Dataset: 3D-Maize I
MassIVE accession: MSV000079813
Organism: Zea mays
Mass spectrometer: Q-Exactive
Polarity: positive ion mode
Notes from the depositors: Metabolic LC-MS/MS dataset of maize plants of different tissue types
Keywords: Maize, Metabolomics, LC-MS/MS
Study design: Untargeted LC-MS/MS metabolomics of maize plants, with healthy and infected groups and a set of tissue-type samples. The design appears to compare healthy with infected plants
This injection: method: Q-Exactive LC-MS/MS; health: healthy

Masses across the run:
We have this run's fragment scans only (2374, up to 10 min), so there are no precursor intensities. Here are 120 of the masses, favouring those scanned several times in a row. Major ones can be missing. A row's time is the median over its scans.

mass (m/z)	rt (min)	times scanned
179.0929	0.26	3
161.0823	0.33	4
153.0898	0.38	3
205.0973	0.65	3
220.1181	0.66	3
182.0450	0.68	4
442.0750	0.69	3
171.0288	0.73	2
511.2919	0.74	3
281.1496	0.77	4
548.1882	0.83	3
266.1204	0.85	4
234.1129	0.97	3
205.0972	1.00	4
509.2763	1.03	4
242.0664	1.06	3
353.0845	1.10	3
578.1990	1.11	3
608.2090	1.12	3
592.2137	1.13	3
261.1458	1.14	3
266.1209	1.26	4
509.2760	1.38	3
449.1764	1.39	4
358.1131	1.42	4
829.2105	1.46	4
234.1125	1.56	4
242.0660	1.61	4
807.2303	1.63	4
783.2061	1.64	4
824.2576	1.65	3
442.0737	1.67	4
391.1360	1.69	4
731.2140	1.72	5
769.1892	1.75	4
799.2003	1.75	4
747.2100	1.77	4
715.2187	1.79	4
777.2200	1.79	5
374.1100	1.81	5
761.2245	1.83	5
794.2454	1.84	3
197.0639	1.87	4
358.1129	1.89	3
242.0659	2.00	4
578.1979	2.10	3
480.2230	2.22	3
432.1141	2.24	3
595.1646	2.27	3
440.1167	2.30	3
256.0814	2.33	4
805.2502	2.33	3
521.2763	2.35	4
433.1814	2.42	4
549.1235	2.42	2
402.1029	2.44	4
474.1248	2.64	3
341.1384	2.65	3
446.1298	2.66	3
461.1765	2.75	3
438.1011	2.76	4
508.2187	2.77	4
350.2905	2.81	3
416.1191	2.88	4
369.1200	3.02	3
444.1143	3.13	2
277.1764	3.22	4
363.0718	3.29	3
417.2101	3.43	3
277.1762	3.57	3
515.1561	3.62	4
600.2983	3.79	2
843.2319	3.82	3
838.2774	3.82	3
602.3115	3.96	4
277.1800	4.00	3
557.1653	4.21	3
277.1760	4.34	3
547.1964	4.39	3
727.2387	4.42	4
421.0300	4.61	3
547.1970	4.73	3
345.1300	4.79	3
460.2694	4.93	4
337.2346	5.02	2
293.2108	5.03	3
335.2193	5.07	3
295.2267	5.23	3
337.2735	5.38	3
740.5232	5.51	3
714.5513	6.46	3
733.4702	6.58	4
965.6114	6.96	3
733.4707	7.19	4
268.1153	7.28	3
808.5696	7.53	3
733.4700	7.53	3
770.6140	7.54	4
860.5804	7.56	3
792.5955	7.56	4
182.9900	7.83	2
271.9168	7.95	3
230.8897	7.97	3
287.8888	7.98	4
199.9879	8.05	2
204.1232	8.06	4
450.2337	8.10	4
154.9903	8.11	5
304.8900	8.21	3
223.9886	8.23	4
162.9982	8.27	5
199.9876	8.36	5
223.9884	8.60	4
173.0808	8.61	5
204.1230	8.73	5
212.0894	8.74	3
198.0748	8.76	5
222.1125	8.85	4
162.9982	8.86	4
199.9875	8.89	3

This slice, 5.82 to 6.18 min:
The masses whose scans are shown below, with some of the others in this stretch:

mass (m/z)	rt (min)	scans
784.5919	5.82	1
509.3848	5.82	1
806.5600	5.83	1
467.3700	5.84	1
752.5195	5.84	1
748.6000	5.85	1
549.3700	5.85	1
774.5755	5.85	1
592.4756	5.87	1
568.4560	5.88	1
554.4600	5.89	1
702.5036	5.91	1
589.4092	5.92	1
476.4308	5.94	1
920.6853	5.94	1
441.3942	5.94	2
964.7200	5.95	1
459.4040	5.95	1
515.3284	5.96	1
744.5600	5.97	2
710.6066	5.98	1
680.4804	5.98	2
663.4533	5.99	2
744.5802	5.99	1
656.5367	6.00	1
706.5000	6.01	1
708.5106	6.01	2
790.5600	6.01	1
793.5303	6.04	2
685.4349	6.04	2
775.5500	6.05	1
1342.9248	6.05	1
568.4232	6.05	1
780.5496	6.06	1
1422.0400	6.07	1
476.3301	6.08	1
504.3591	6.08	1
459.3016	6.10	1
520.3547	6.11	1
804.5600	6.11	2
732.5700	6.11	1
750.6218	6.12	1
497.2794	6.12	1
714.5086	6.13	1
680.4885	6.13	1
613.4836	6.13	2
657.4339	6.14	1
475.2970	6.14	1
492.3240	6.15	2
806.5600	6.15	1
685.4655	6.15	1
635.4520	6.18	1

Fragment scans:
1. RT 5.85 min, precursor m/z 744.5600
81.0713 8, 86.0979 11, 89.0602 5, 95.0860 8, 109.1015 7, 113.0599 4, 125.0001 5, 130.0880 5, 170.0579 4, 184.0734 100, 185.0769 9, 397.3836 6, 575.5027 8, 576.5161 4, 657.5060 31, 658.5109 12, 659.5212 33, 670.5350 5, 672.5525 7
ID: Low-mass fragments fit 109.1015 C8H13+, 95.0860 C7H11+. No formula scored well. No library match.

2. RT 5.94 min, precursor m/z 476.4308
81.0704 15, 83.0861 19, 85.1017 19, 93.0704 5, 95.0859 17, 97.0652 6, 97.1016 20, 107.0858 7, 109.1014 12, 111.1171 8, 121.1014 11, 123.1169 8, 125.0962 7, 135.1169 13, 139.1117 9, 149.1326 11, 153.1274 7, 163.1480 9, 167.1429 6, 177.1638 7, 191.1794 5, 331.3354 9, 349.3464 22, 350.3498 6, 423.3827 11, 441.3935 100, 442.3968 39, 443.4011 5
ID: Ion formula probably C27H58NO5+. This ion alone may not settle the call. (p = 0.86).
Annotated peaks: 81.0704: C6H9+; 83.0861: C6H11+; 85.1017: C6H13+; 93.0704: C7H9+; 95.0859: C7H11+; 97.0652: C6H9O+; 97.1016: C7H13+; 107.0858: C8H11+; 109.1014: C8H13+; 111.1171: C8H15+; 121.1014: C9H13+; 123.1169: C9H15+; 125.0962: C8H13O+; 135.1169: C10H15+; 139.1117: C9H15O+; 149.1326: C11H17+; 153.1274: C10H17O+; 163.1480: C12H19+; 167.1429: C11H19O+; 177.1638: C13H21+; 191.1794: C14H23+; 331.3354: C24H43+; 349.3464: C24H45O+; 423.3827: C27H51O3+ (loss of 2 H2O + NH3); 441.3935: C27H53O4+ (loss of H2O + NH3)

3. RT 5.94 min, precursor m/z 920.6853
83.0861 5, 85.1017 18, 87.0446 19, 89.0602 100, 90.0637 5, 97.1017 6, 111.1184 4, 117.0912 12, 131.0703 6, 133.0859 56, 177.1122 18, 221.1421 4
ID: Tentatively CCCCCCCCCCCCCCCCOCCOCCOCCOCCOCCOCCOCCOCCOCCOCCOCCOCCOCCOCCOCCO or a related isomer (C46H94O16, [M+NH4]+). (p = 0.51). Class: Organooxygen compounds.
Candidates for C46H94O16 [M+NH4]+, with the chance of each: 0.37 CCCCCCCCCCCCCCCCOCCOCCOCCOCCOCCOCCOCCOCCOCCOCCOCCOCCOCCOCCOCCO; 0.63 other
Annotated peaks: 83.0861: C6H11+; 85.1017: C6H13+; 87.0446: C4H7O2+; 89.0602: C4H9O2+; 97.1017: C7H13+; 117.0912: C6H13O2+; 131.0703: C6H11O3+; 133.0859: C6H13O3+; 177.1122: C8H17O4+

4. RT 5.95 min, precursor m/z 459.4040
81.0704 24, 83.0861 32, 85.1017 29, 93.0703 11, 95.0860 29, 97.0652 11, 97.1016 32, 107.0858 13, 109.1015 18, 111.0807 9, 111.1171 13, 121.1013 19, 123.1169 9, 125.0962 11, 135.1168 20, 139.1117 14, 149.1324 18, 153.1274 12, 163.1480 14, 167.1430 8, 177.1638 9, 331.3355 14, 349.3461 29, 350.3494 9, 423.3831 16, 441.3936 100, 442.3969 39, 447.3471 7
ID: A weak lead: MG 24:0;O, C27H54O5, [M+H]+. (p = 0.65).
Annotated peaks: 81.0704: C6H9+; 83.0861: C6H11+; 85.1017: C6H13+; 93.0703: C7H9+; 95.0860: C7H11+; 97.0652: C6H9O+; 97.1016: C7H13+; 107.0858: C8H11+; 109.1015: C8H13+; 111.0807: C7H11O+; 111.1171: C8H15+; 121.1013: C9H13+; 123.1169: C9H15+; 125.0962: C8H13O+; 135.1168: C10H15+; 139.1117: C9H15O+; 149.1324: C11H17+; 153.1274: C10H17O+; 163.1480: C12H19+; 167.1430: C11H19O+; 177.1638: C13H21+; 331.3355: C24H43+; 349.3461: C24H45O+; 423.3831: C27H51O3+ (loss of 2 H2O); 441.3936: C27H53O4+ (loss of H2O)

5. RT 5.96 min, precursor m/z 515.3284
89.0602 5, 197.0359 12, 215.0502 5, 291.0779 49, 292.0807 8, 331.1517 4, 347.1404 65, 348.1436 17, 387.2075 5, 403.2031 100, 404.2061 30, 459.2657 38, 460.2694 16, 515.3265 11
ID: Likely formula C31H47O4P ([M+H]+, ion C31H48O4P+). (p = 0.89).
Candidates for C31H47O4P [M+H]+, with the chance of each: 0.06 CC(=O)CP(=O)(Oc1ccc(C(C)(C)C)cc1C(C)(C)C)Oc1ccc(C(C)(C)C)cc1C(C)(C)C (in silico); 0.06 CC(C)(C)c1cc2c(c(C(C)(C)C)c1)OP(=O)(O)Oc1c(cc(C(C)(C)C)cc1C(C)(C)C)CCC2; 0.88 other
Annotated peaks: 197.0359: C9H10O3P+; 291.0779: C15H16O4P+; 347.1404: C19H24O4P+ (loss of C12H24); 387.2075: C23H32O3P+ (loss of C8H16O); 403.2031: C23H32O4P+ (loss of C8H16); 459.2657: C27H40O4P+ (loss of C4H8); 515.3265: C31H48O4P+ (precursor)

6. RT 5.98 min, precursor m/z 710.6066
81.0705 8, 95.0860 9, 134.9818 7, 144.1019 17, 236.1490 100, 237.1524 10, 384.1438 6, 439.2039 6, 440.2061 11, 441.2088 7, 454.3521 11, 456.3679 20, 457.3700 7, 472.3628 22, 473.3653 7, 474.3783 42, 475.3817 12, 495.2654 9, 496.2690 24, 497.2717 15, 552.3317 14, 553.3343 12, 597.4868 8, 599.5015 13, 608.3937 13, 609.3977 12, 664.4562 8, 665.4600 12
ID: Low-mass fragments fit 95.0860 C7H11+, 81.0705 C6H9+. No formula scored well. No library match.

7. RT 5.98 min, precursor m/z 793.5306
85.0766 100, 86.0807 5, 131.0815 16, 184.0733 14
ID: Low-mass fragments fit 131.0815 C5H11N2O2+, 85.0766 C4H9N2+. No formula scored well. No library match.

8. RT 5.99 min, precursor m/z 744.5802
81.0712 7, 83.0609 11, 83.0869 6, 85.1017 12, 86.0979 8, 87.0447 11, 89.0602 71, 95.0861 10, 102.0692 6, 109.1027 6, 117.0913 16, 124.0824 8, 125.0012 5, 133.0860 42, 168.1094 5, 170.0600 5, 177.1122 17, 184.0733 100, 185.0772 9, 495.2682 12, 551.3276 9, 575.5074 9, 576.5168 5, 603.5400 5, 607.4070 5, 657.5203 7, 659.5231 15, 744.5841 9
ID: Low-mass fragments fit 117.0913 C6H13O2+, 95.0861 C7H11+, 89.0602 C4H9O2+, 87.0447 C4H7O2+, 85.1017 C6H13+, 83.0609 C4H7N2+. Possible markers: 89.0602 (polyethylene glycol unit). No formula scored well. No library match.

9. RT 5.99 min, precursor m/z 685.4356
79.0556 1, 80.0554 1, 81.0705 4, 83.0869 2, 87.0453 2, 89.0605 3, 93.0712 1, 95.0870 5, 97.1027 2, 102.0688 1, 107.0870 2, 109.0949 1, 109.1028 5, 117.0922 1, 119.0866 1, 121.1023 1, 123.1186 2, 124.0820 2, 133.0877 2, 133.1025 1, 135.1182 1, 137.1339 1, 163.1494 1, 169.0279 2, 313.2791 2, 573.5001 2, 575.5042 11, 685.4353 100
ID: Ion formula C42H63NaO4P+; adduct and structure open. This ion alone may not settle the call.

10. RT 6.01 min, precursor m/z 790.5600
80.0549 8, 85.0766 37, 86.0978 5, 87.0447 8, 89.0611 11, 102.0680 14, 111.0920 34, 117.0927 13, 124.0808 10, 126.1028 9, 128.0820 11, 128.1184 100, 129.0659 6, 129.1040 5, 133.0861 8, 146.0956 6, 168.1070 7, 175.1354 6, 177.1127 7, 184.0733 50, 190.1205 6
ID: Ion formula probably C42H81NO10P+. A better scan would help confirm this.

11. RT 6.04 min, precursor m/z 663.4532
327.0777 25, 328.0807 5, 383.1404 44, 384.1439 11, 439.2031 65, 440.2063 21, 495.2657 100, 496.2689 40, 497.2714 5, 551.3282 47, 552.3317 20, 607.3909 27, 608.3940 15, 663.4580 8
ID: [M+H]+ of Tris(2,4-di-tert-butylphenyl)phosphate (C42H63O4P); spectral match. CC(C)(C)c1ccc(OP(=O)(Oc2ccc(C(C)(C)C)cc2C(C)(C)C)Oc2ccc(C(C)(C)C)cc2C(C)(C)C)c(C(C)(C)C)c1. Belongs to Organic acids and derivatives / Organic phosphoric acids and derivatives.
Annotated peaks: 327.0777: C18H16O4P+; 383.1404: C22H24O4P+; 439.2031: C26H32O4P+; 495.2657: C30H40O4P+ (loss of C12H24); 551.3282: C34H48O4P+ (loss of C8H16); 607.3909: C38H56O4P+ (loss of C4H8); 663.4580: C42H64O4P+ (precursor)

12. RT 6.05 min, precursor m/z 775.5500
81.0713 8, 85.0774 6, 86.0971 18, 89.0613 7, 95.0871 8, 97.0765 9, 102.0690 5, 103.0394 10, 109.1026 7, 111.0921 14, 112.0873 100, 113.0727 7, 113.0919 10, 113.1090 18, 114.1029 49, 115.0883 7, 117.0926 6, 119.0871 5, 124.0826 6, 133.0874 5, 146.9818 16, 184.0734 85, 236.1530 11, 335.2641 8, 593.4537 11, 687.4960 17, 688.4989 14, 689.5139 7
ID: Low-mass fragments fit 114.1029 C5H12N3+, 112.0873 C5H10N3+, 111.0921 C6H11N2+, 103.0394 C4H7O3+, 97.0765 C5H9N2+, 86.0971 C5H12N+. No formula scored well. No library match.

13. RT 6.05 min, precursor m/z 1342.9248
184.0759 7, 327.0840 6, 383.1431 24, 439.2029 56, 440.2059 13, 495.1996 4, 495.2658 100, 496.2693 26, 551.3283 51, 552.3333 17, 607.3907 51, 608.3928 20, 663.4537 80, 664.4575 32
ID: Comes out with scan 11, and the two masses fit one molecule, C42H63O4P, as [M+H]+ there and [2M+NH4]+ here. So this ion is probably C84H130NO8P2+.

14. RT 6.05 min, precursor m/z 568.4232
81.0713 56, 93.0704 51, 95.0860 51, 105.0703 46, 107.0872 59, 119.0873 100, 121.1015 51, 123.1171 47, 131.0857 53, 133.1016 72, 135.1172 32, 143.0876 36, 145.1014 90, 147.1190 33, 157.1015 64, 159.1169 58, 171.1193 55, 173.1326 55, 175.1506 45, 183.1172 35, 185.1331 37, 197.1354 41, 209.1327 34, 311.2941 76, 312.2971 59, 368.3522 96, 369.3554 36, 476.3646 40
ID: Low-mass fragments fit 173.1326 C13H17+, 159.1169 C12H15+, 157.1015 C12H13+, 145.1014 C11H13+, 135.1172 C10H15+, 133.1016 C10H13+, 131.0857 C10H11+, 123.1171 C9H15+, 121.1015 C9H13+, 105.0703 C8H9+, 95.0860 C7H11+, 93.0704 C7H9+. No formula scored well. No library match.

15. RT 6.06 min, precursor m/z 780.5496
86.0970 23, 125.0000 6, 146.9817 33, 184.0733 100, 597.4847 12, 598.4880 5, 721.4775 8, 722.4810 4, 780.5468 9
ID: Probably PC 36:5, C44H78NO8P, as [M+H]+. (p = 0.81).
Annotated peaks: 86.0970: C5H12N+; 125.0000: C2H6O4P+; 184.0733: C5H15NO4P+; 597.4847: C32H70O7P+ (loss of C12H9NO); 722.4810: C40H69NO8P+ (loss of C4H10); 780.5468: C44H79NO8P+ (precursor)

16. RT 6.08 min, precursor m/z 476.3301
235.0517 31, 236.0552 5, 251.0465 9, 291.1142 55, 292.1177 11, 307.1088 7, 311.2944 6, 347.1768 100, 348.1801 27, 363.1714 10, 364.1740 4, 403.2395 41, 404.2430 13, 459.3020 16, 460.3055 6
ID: [M+NH4]+ of C28H43O3P; best candidate, uncertain: bis(2,4-ditert-butylphenyl) hydrogen phosphite, CC(C)(C)c1ccc(OP(O)Oc2ccc(C(C)(C)C)cc2C(C)(C)C)c(C(C)(C)C)c1. (p = 0.58). Class: Benzene and substituted derivatives.
Candidates for C28H43O3P [M+NH4]+, with the chance of each: 0.58 bis(2,4-ditert-butylphenyl) hydrogen phosphite, CC(C)(C)c1ccc(OP(O)Oc2ccc(C(C)(C)C)cc2C(C)(C)C)c(C(C)(C)C)c1; 0.42 other
Annotated peaks: 235.0517: C12H12O3P+; 291.1142: C16H20O3P+ (loss of C12H27N); 347.1768: C20H28O3P+ (loss of C8H19N); 403.2395: C24H36O3P+ (loss of C4H11N); 459.3020: C28H44O3P+ (loss of NH3)

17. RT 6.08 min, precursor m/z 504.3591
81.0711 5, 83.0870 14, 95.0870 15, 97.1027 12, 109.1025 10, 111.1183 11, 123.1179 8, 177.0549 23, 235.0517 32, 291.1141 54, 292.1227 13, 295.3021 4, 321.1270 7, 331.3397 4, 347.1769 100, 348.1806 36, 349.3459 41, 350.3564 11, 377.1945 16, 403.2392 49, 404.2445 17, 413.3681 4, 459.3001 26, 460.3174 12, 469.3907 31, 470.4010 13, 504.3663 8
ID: Ion formula probably C32H46N3O2+. (p = 0.81).
Annotated peaks: 123.1179: C9H15+; 291.1141: C18H15N2O2+; 292.1227: C18H16N2O2+•; 347.1769: C22H23N2O2+ (loss of C10H23N); 403.2392: C26H31N2O2+ (loss of C6H15N); 459.3001: C30H39N2O2+ (loss of C2H7N)

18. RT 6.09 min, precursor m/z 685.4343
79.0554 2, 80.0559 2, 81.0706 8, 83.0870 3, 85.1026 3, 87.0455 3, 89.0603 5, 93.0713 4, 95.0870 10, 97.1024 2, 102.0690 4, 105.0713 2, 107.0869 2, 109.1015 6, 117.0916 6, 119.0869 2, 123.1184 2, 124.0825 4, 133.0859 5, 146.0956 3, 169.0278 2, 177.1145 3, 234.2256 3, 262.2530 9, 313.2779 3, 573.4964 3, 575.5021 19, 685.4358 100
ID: Appears at about the same time as scan 11, and together they fit one molecule, C42H63O4P, as [M+H]+ there and [M+Na]+ here. The ion is then C42H63NaO4P+.

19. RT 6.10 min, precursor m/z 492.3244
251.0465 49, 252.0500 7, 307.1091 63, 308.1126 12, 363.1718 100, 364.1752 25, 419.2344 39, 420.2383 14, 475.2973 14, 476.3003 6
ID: [M+NH4]+ of C28H43O4P; best candidate, uncertain: bis(2,4-ditert-butylphenyl) hydrogen phosphate, CC(C)(C)c1ccc(OP(=O)(O)Oc2ccc(C(C)(C)C)cc2C(C)(C)C)c(C(C)(C)C)c1. (p = 0.64). Class: Organic phosphoric acids and derivatives.
Candidates for C28H43O4P [M+NH4]+, with the chance of each: 0.64 bis(2,4-ditert-butylphenyl) hydrogen phosphate, CC(C)(C)c1ccc(OP(=O)(O)Oc2ccc(C(C)(C)C)cc2C(C)(C)C)c(C(C)(C)C)c1; 0.04 bis(2,6-ditert-butylphenyl) hydrogen phosphate, CC(C)(C)c1cccc(C(C)(C)C)c1OP(=O)(O)Oc1c(C(C)(C)C)cccc1C(C)(C)C; 0.03 bis(3,5-ditert-butylphenyl) hydrogen phosphate, CC(C)(C)c1cc(OP(=O)(O)Oc2cc(C(C)(C)C)cc(C(C)(C)C)c2)cc(C(C)(C)C)c1; 0.29 other
Annotated peaks: 251.0465: C12H12O4P+; 307.1091: C16H20O4P+ (loss of C12H27N); 363.1718: C20H28O4P+ (loss of C8H19N); 419.2344: C24H36O4P+ (loss of C4H11N); 475.2973: C28H44O4P+ (loss of NH3)

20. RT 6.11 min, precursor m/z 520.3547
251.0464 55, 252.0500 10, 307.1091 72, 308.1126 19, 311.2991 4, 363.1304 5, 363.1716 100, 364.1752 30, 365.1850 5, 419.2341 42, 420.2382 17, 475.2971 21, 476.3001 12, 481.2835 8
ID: [M+NH4]+ of C30H47O4P; best candidate, uncertain: bis(2,4-ditert-butylphenyl) ethyl phosphate, CCOP(=O)(Oc1ccc(C(C)(C)C)cc1C(C)(C)C)Oc1ccc(C(C)(C)C)cc1C(C)(C)C. (p = 0.67).
Candidates for C30H47O4P [M+NH4]+, with the chance of each: 0.67 bis(2,4-ditert-butylphenyl) ethyl phosphate, CCOP(=O)(Oc1ccc(C(C)(C)C)cc1C(C)(C)C)Oc1ccc(C(C)(C)C)cc1C(C)(C)C; 0.33 other
Annotated peaks: 251.0464: C12H12O4P+; 307.1091: C16H20O4P+; 363.1716: C20H28O4P+ (loss of C10H23N); 419.2341: C24H36O4P+ (loss of C6H15N); 475.2971: C28H44O4P+ (loss of C2H7N)

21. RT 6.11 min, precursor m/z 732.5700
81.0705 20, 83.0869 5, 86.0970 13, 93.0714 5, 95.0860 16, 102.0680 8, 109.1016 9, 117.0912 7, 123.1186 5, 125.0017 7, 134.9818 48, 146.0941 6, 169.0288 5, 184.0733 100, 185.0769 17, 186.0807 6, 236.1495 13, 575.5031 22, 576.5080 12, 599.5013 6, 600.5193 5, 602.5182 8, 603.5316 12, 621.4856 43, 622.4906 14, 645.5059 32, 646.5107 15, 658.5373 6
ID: Low-mass fragments fit 109.1016 C8H13+, 95.0860 C7H11+, 86.0970 C5H12N+, 81.0705 C6H9+. No formula scored well. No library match.

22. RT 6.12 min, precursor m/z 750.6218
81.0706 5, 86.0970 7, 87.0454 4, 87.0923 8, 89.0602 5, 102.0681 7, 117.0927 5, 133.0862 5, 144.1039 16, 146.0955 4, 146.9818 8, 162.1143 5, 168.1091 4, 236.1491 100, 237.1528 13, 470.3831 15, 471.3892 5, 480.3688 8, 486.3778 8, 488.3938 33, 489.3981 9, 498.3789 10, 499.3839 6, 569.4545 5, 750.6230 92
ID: Low-mass fragments fit 87.0923 C4H11N2+, 86.0970 C5H12N+. No formula scored well. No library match.

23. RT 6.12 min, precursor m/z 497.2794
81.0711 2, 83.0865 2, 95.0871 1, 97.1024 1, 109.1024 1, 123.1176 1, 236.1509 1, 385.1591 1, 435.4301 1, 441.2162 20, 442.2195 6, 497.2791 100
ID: Appears at about the same time as scan 19, and together they fit one molecule, C28H43O4P, as [M+NH4]+ there and [M+Na]+ here. The ion is then C28H43NaO4P+.
Annotated peaks: 81.0711: C6H9+; 83.0865: C6H11+; 109.1024: C8H13+; 123.1176: C9H15+; 441.2162: C24H35NaO4P+ (loss of C4H8); 497.2791: C28H43NaO4P+ (precursor)

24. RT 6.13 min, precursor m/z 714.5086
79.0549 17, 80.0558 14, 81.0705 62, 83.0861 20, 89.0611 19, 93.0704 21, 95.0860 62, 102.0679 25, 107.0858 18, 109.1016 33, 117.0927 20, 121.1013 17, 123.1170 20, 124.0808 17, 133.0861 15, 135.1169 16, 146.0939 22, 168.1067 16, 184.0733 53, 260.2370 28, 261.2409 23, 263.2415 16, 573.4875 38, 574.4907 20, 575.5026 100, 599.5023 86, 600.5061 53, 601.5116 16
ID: Ion formula probably C39H73NO8P+. (p = 0.83).
Annotated peaks: 79.0549: C6H7+; 81.0705: C6H9+; 83.0861: C6H11+; 93.0704: C7H9+; 95.0860: C7H11+; 107.0858: C8H11+; 109.1016: C8H13+; 121.1013: C9H13+; 123.1170: C9H15+; 135.1169: C10H15+; 184.0733: C5H15NO4P+; 260.2370: C18H30N+; 573.4875: C37H65O4+ (loss of C2H8NO4P); 575.5026: C37H67O4+ (loss of C2H6NO4P)

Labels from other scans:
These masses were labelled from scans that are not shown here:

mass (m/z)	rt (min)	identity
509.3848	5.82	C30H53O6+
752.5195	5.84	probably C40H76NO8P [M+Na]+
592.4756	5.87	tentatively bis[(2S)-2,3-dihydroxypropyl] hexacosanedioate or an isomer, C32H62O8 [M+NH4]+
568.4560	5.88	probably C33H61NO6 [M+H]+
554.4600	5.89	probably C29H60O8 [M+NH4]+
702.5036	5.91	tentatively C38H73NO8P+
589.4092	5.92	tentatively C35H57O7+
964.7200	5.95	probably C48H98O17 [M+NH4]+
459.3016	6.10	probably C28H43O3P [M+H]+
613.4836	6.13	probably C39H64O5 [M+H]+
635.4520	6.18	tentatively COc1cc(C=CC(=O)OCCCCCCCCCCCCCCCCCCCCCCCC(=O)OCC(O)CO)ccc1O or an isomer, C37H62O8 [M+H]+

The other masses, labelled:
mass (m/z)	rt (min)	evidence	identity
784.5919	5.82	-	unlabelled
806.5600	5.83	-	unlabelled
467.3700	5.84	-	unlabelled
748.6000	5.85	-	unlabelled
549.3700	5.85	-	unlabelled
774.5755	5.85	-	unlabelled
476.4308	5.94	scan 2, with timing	probably [M+NH4]+ of the molecule that gives 459.4040 (tentatively MG 24:0;O)
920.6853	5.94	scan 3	tentatively CCCCCCCCCCCCCCCCOCCOCCOCCOCCOCCOCCOCCOCCOCCOCCOCCOCCOCCOCCOCCO or an isomer, C46H94O16 [M+NH4]+, usually a lab contaminant
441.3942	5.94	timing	probably [M+H-H2O]+ of the molecule that gives 459.4040 (tentatively MG 24:0;O)
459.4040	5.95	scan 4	tentatively MG 24:0;O, C27H54O5 [M+H]+
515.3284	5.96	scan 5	probably C31H47O4P [M+H]+
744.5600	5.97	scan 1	unlabelled
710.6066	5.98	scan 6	unlabelled
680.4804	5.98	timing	probably [M+NH4]+ of the molecule that gives 663.4533 (putatively Tris(2,4-di-tert-butylphenyl)phosphate), usually a lab contaminant
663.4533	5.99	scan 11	putatively Tris(2,4-di-tert-butylphenyl)phosphate, C42H63O4P [M+H]+, usually a lab contaminant
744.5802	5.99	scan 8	unlabelled
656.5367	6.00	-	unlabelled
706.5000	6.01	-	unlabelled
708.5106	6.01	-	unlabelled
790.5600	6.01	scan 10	tentatively C42H81NO10P+
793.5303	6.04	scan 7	unlabelled
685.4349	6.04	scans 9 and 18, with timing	probably [M+Na]+ of the molecule that gives 663.4533 (putatively Tris(2,4-di-tert-butylphenyl)phosphate), usually a lab contaminant
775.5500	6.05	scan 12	unlabelled
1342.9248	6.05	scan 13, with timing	probably [2M+NH4]+ of the molecule that gives 663.4533 (putatively Tris(2,4-di-tert-butylphenyl)phosphate), usually a lab contaminant
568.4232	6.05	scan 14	unlabelled
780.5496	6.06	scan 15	likely PC 36:5, C44H78NO8P [M+H]+
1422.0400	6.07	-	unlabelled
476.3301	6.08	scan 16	tentatively bis(2,4-ditert-butylphenyl) hydrogen phosphite, C28H43O3P [M+NH4]+, usually a lab contaminant
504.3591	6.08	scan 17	tentatively C32H46N3O2+
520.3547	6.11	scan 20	tentatively bis(2,4-ditert-butylphenyl) ethyl phosphate, C30H47O4P [M+NH4]+, usually a lab contaminant
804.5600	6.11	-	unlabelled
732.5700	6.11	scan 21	unlabelled
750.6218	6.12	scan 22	unlabelled
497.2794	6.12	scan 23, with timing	probably [M+Na]+ of the molecule that gives 492.3240 (C28H43O4P), usually a lab contaminant
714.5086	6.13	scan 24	tentatively C39H73NO8P+
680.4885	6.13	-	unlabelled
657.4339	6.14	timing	probably [M+Na]+ of the molecule that gives 635.4520 (C37H62O8)
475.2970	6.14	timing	probably [M+H]+ of the molecule that gives 492.3240 (C28H43O4P), usually a lab contaminant
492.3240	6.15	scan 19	tentatively bis(2,4-ditert-butylphenyl) hydrogen phosphate, C28H43O4P [M+NH4]+, usually a lab contaminant
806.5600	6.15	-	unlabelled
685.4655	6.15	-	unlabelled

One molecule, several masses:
- At 5.95 min, 3 masses probably come from one molecule, tentatively MG 24:0;O (C27H54O5): 459.4040 [M+H]+, 476.4308 [M+NH4]+ and 441.3942 [M+H-H2O]+.
- At 5.99 min, 4 masses probably come from one molecule, putatively Tris(2,4-di-tert-butylphenyl)phosphate (C42H63O4P), usually a lab contaminant: 663.4533 [M+H]+, 685.4349 [M+Na]+, 680.4804 [M+NH4]+ and 1342.9248 [2M+NH4]+.
- At 6.15 min, 3 masses probably come from one molecule, tentatively bis(2,4-ditert-butylphenyl) hydrogen phosphate (C28H43O4P), usually a lab contaminant: 492.3240 [M+NH4]+, 475.2970 [M+H]+ and 497.2794 [M+Na]+.
- At 6.18 min, 2 masses probably come from one molecule, tentatively COc1cc(C=CC(=O)OCCCCCCCCCCCCCCCCCCCCCCCC(=O)OCC(O)CO)ccc1O or an isomer (C37H62O8): 635.4520 [M+H]+ and 657.4339 [M+Na]+.